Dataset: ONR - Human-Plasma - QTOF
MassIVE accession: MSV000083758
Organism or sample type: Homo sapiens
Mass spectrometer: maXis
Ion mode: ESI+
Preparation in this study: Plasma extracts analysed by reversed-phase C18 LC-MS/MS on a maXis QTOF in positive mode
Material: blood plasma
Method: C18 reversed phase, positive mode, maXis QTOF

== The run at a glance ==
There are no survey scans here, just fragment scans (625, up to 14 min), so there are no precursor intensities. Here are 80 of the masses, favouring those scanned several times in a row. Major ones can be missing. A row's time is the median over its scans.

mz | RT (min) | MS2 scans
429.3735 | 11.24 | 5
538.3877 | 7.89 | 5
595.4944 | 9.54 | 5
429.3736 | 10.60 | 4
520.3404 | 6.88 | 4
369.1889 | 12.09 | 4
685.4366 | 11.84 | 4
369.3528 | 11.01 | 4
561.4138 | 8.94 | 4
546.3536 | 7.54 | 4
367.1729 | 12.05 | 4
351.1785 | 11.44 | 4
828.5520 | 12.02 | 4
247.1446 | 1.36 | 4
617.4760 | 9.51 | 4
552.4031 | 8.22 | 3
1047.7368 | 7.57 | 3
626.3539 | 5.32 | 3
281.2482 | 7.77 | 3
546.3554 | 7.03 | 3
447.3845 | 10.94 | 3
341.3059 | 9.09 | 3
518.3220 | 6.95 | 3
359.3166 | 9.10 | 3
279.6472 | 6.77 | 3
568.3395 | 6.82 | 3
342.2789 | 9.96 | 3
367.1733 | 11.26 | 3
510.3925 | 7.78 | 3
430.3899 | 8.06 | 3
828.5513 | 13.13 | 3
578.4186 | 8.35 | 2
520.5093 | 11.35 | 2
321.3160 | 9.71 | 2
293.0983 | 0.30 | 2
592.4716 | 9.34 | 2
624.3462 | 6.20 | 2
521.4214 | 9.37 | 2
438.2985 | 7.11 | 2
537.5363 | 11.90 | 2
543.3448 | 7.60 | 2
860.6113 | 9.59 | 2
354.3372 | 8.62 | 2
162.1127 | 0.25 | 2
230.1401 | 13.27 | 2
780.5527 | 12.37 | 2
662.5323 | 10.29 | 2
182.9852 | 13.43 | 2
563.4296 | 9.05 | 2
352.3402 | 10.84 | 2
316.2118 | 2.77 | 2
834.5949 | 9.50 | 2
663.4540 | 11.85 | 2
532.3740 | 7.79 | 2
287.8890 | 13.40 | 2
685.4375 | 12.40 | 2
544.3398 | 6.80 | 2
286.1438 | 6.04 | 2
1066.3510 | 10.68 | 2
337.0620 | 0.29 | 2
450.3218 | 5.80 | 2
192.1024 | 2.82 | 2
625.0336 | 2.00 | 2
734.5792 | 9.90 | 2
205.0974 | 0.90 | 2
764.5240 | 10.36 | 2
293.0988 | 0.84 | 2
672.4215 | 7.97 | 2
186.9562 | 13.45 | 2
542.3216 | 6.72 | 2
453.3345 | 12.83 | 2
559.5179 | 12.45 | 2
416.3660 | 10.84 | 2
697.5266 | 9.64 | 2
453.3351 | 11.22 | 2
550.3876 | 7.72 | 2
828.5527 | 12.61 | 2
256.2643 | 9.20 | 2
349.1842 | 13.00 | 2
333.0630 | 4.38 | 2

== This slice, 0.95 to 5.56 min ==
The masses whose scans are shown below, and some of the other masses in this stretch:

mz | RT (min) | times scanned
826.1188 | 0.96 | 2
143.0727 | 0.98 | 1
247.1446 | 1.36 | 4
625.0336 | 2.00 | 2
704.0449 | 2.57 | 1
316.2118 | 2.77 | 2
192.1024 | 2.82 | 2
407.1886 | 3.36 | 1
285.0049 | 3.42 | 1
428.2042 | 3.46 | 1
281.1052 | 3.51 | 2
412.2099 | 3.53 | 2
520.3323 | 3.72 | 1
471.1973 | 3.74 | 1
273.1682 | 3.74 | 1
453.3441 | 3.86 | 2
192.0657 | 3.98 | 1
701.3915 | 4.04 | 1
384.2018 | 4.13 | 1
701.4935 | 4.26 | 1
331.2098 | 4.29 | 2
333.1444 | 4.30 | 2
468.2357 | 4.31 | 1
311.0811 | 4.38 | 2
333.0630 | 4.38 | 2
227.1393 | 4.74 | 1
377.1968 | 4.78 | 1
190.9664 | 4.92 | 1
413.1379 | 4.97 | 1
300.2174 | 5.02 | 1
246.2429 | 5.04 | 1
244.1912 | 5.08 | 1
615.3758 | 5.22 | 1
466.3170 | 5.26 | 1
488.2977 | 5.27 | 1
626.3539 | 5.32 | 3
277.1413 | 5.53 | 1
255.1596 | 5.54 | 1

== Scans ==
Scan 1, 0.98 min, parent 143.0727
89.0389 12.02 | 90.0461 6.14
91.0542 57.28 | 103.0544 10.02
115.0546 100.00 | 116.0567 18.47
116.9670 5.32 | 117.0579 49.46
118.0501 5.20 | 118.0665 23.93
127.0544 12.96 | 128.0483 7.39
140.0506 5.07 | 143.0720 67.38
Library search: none. No formula scored well. Fragments with one fitting formula: 127.0544 C10H7+, 115.0546 C9H7+, 103.0544 C8H7+, 89.0389 C7H5+.

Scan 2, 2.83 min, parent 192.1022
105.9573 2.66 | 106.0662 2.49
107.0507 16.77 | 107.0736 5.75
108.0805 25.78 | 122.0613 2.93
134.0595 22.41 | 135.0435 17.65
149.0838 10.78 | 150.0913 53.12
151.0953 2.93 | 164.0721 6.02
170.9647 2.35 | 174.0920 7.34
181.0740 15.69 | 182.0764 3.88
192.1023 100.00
Tentative composition C11H14NO2+. This spectrum alone may not be enough to confirm it. Estimated probability 0.82.
Fragment ions:
- 192.1023 precursor
- 174.0920 C11H12NO+ (loss of H2O)
- 164.0721 C9H10NO2+ (loss of C2H4)
- 150.0913 C9H12NO+ (loss of C2H2O)
- 149.0838 C9H11NO+•
- 135.0435 C8H7O2+ (loss of C3H7N)
- 134.0595 C8H8NO+ (loss of C3H6O)
- 122.0613 C7H8NO+ (loss of C4H6O)
- 108.0805 C7H10N+ (loss of C4H4O2)
- 107.0736 C7H9N+•
- 106.0662 C7H8N+ (loss of C4H6O2)

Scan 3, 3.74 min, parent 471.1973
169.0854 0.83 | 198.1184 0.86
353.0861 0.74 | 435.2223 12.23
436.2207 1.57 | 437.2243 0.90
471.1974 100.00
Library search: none. Ranked ion formulas (unconfirmed): C27H33Cl2N2O+ 0.10. Mass differences fit HCl to 435.2223.

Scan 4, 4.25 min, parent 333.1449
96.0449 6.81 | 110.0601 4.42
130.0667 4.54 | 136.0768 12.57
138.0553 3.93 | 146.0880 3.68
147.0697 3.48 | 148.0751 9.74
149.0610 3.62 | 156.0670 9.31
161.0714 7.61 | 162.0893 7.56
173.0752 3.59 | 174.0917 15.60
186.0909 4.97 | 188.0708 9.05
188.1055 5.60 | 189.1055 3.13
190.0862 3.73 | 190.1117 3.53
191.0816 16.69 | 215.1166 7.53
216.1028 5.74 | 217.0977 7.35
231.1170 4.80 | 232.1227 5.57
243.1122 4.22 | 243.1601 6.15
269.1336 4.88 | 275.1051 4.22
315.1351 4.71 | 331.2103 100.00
Probably not a sample metabolite as such: calcium adduct ion, CaC11H25N4O5+. Estimated probability 0.53.

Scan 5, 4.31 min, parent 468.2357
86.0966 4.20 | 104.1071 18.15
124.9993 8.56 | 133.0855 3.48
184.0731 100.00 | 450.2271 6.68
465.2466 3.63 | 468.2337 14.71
Tentatively the lipid LPC 12:2;O2 (C20H38NO9P, [M+H]+). Estimated probability 0.74.
Fragment ions:
- 468.2337 precursor
- 450.2271 C20H37NO8P+ (loss of H2O)
- 124.9993 C2H6O4P+
- 104.1071 C5H14NO+
- 86.0966 C5H12N+

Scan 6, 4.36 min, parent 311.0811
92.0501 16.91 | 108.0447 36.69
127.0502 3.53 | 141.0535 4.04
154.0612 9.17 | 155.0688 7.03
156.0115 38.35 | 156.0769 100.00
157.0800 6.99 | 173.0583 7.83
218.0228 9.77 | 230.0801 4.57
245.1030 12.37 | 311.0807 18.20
[M+H]+ of C12H14N4O4S, probably Sulfadimethoxine, COc1cc(NS(=O)(=O)c2ccc(N)cc2)nc(OC)n1. Estimated probability 0.79.
Fragment ions:
- 311.0807 precursor
- 218.0228 C6H8N3O4S+ (*S(=O)(=O)Nc1cc(OC)nc(OC)n1)
- 156.0769 C6H10N3O2+ (*Nc1cc(OC)nc(OC)n1)
- 156.0115 C6H6NO2S+ (*S(=O)(=O)c1ccc(N)cc1)
- 154.0612 C6H8N3O2+ (*Nc1cc(OC)nc(OC)n1)
- 108.0447 C6H6NO+
- 92.0501 C6H6N+ (*c1ccc(N)cc1)
Ranked candidates for C12H14N4O4S [M+H]+:
- 0.79 Sulfadimethoxine, COc1cc(NS(=O)(=O)c2ccc(N)cc2)nc(OC)n1
- 0.09 sulphamoprine, COc1cc(OC)nc(NS(=O)(=O)c2ccc(N)cc2)n1
- 0.05 Sulfadoxine, COc1ncnc(NS(=O)(=O)c2ccc(N)cc2)c1OC
- 0.07 none of these

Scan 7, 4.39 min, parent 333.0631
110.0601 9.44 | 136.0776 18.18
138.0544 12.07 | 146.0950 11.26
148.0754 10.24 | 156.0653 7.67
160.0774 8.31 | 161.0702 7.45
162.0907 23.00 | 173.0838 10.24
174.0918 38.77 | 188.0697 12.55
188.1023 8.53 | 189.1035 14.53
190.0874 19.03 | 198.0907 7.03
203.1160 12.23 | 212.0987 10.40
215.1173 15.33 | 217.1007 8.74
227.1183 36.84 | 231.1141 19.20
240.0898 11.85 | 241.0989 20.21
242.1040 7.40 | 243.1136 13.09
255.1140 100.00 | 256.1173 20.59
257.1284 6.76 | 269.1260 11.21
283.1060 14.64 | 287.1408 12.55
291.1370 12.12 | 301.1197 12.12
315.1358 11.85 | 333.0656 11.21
Appears at about the same time as scan 6, and the two masses fit one molecule, C12H14N4O4S, as [M+H]+ there and [M+Na]+ here. That would make the ion C12H14N4NaO4S+.

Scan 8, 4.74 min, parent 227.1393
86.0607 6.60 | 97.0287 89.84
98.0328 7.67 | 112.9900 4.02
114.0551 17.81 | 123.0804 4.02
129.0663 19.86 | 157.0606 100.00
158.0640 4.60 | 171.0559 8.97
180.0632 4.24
[M+H]+ of C11H18N2O3; best candidate, uncertain: pentobarbital, CCCC(C)C1(CC)C(=O)NC(=O)NC1=O. Estimated probability 0.58.
Fragment ions:
- 157.0606 C6H9N2O3+ (loss of C5H10)
- 129.0663 C5H9N2O2+ (loss of C6H10O)
- 123.0804 C8H11O+
- 114.0551 C5H8NO2+
- 97.0287 C5H5O2+
- 86.0607 C4H8NO+
Ranked candidates for C11H18N2O3 [M+H]+:
- 0.58 pentobarbital, CCCC(C)C1(CC)C(=O)NC(=O)NC1=O
- 0.06 5-ethyl-5-pentan-3-yl-1,3-diazinane-2,4,6-trione, CCC(CC)C1(CC)C(=O)NC(=O)NC1=O
- 0.06 Amobarbital, CCC1(CCC(C)C)C(=O)N=C(O)NC1=O
- 0.05 5-ethyl-1-pentan-2-yl-1,3-diazinane-2,4,6-trione, CCCC(C)N1C(=O)NC(=O)C(CC)C1=O
- 0.25 none of these

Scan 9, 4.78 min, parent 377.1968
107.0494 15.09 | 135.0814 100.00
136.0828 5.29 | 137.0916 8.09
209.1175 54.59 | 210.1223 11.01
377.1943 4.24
[M+H]+ of C21H28O6, probably Bisphenol A bis(2,3-dihydroxypropyl) ether, CC(C)(c1ccc(OCC(O)CO)cc1)c1ccc(OCC(O)CO)cc1. Estimated probability 0.85.
Fragment ions:
- 377.1943 precursor
- 209.1175 C12H17O3+ (*C(C)(C)c1ccc(OCC(O)CO)cc1)
- 135.0814 C9H11O+
- 107.0494 C7H7O+
Ranked candidates for C21H28O6 [M+H]+:
- 0.85 Bisphenol A bis(2,3-dihydroxypropyl) ether, CC(C)(c1ccc(OCC(O)CO)cc1)c1ccc(OCC(O)CO)cc1
- 0.15 none of these

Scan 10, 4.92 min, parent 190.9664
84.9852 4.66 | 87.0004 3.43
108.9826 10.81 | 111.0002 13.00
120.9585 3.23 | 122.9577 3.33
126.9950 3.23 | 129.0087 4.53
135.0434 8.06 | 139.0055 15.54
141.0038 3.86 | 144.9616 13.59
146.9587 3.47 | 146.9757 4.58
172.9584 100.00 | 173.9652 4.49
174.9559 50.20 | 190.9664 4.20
C7H5Cl2O2+; most likely C7H4Cl2O2 as [M+H]+. No structure assigned.

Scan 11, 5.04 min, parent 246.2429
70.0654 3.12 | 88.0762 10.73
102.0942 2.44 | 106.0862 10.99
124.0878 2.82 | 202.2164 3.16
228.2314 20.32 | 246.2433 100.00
The ion is C14H32NO2+. Estimated probability 1.00.
Fragment ions:
- 246.2433 precursor
- 202.2164 C12H28NO+ (loss of C2H4O)

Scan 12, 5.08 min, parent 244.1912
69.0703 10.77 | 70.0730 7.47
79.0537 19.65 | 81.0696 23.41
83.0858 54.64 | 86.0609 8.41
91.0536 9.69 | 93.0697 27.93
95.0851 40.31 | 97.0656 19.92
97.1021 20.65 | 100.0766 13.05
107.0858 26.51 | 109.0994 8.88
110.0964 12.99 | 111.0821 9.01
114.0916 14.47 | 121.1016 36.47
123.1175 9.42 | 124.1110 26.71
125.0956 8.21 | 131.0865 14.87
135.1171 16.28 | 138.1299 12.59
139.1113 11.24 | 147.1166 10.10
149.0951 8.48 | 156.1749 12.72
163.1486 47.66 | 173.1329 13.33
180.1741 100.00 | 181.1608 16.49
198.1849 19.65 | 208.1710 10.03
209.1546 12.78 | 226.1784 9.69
C13H26NO3+; most likely C13H25NO3 as [M+H]+. No structure assigned. Estimated probability 0.98.
Fragment ions:
- 209.1546 C13H21O2+ (loss of H2O + NH3)
- 208.1710 C13H22NO+ (loss of 2 H2O)
- 198.1849 C12H24NO+ (loss of CH2O2)
- 173.1329 C13H17+
- 163.1486 C12H19+
- 156.1749 C10H22N+ (loss of C3H4O3)
- 147.1166 C11H15+
- 139.1113 C9H15O+
- 135.1171 C10H15+
- 131.0865 C10H11+
- 125.0956 C8H13O+
- 123.1175 C9H15+
- 121.1016 C9H13+
- 114.0916 C6H12NO+
- 110.0964 C7H12N+
- 107.0858 C8H11+
- 100.0766 C5H10NO+
- 97.1021 C7H13+
- 97.0656 C6H9O+
- 95.0851 C7H11+
- 93.0697 C7H9+
- 91.0536 C7H7+
- 86.0609 C4H8NO+
- 83.0858 C6H11+
- 81.0696 C6H9+
- 79.0537 C6H7+
- 69.0703 C5H9+
Ranked candidates for C13H25NO3 [M+H]+:
- 0.14 13-amino-13-oxotridecanoic acid, NC(=O)CCCCCCCCCCCC(=O)O (in silico)
- 0.86 none of these

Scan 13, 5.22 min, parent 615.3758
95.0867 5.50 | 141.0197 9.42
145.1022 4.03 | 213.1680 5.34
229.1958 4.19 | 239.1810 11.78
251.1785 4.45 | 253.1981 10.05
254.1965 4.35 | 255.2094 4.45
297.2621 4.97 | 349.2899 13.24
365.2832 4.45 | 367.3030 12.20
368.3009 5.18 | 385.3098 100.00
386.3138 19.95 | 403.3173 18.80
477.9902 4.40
The ion is C32H55O11+. A better scan would help confirm this.

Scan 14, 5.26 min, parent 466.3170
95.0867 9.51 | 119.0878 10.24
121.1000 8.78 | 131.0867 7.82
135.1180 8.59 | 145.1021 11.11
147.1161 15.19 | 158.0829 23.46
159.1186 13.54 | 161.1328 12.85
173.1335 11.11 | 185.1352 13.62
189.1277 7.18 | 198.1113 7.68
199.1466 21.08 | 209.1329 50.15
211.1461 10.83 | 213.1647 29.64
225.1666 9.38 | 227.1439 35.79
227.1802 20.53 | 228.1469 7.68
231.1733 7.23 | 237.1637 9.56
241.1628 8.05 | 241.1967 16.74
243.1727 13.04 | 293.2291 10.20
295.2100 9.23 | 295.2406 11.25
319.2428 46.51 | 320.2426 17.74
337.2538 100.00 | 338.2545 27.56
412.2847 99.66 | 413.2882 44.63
Formula C26H43NO6, ion [M+H]+. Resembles glycocholic acid (C1CC2(C)C(CC1O)CC(O)C1C2CC(O)C2(C)C(C(C)CCC(O)=NCC(=O)O)CCC12) but not peak for peak; possibly an isomer. Could also be glycohyocholic acid (CC(CCC(=O)NCC(=O)O)C1CCC2C3C(O)C(O)C4CC(O)CCC4(C)C3CCC12C).
Fragment ions:
- 412.2847 C26H38NO3+ (loss of 3 H2O)
- 337.2538 C24H33O+
- 319.2428 C24H31+
- 241.1967 C18H25+
- 237.1637 C18H21+
- 227.1802 C17H23+
- 227.1439 C16H19O+
- 213.1647 C16H21+
- 209.1329 C16H17+
- 189.1277 C13H17O+
- 173.1335 C13H17+
- 161.1328 C12H17+
- 145.1021 C11H13+
- 135.1180 C10H15+
- 131.0867 C10H11+
- 95.0867 C7H11+

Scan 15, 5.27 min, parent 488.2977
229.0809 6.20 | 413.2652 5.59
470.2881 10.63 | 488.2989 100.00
Comes out with scan 14, and together they fit one molecule, C26H43NO6, as [M+H]+ there and [M+Na]+ here. That would make the ion C26H43NNaO6+.

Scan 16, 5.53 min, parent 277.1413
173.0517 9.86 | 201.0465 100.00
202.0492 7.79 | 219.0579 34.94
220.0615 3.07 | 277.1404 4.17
The ion is C14H22NaO4+. Another ion of the same compound would help confirm this. Some main peaks are unassigned, so the spectrum may be mixed.

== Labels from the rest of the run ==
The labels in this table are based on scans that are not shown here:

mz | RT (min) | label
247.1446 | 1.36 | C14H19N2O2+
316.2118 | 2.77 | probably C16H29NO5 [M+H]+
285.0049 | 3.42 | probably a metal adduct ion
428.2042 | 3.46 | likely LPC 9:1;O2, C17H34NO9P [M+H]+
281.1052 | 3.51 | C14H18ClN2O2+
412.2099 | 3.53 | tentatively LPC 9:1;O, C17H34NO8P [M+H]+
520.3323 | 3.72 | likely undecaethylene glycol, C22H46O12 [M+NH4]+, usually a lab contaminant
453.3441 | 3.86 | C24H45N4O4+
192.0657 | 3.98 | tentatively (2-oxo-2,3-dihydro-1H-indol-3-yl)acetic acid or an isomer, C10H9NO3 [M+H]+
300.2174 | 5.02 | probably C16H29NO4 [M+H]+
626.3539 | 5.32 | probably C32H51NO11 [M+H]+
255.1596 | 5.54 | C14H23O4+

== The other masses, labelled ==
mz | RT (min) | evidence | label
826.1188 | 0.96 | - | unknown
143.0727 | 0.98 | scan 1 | unknown
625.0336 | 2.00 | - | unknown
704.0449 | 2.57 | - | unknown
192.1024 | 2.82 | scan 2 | tentatively C11H14NO2+
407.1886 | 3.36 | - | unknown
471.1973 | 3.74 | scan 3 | unknown
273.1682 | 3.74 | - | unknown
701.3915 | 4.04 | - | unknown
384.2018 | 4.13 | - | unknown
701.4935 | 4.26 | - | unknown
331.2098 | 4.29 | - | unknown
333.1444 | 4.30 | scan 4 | probably a calcium adduct ion
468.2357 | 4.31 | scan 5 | tentatively LPC 12:2;O2, C20H38NO9P [M+H]+
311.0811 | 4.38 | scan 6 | likely Sulfadimethoxine, C12H14N4O4S [M+H]+, often an added standard
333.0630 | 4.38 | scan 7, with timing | probably [M+Na]+ of the molecule that gives 311.0811 (likely Sulfadimethoxine), often an added standard
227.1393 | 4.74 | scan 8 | tentatively pentobarbital, C11H18N2O3 [M+H]+
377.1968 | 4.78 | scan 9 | likely Bisphenol A bis(2,3-dihydroxypropyl) ether, C21H28O6 [M+H]+, usually a lab contaminant
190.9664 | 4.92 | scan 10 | probably C7H4Cl2O2 [M+H]+
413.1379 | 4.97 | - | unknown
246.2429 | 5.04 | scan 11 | C14H32NO2+
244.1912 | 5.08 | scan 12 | probably C13H25NO3 [M+H]+
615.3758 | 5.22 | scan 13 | probably C32H55O11+
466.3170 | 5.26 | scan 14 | tentatively glycocholic acid or an isomer, C26H43NO6 [M+H]+
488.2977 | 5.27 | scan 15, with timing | probably [M+Na]+ of the molecule that gives 466.3170 (tentatively glycocholic acid or an isomer)
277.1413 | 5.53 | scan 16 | probably C14H22NaO4+ (the spectrum may be mixed)

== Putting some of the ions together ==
- At 4.38 min, 2 masses probably come from one molecule, likely Sulfadimethoxine (C12H14N4O4S), often an added standard: 311.0811 [M+H]+ and 333.0630 [M+Na]+.
- At 5.26 min, 2 masses probably come from one molecule, tentatively glycocholic acid or an isomer (C26H43NO6): 466.3170 [M+H]+ and 488.2977 [M+Na]+.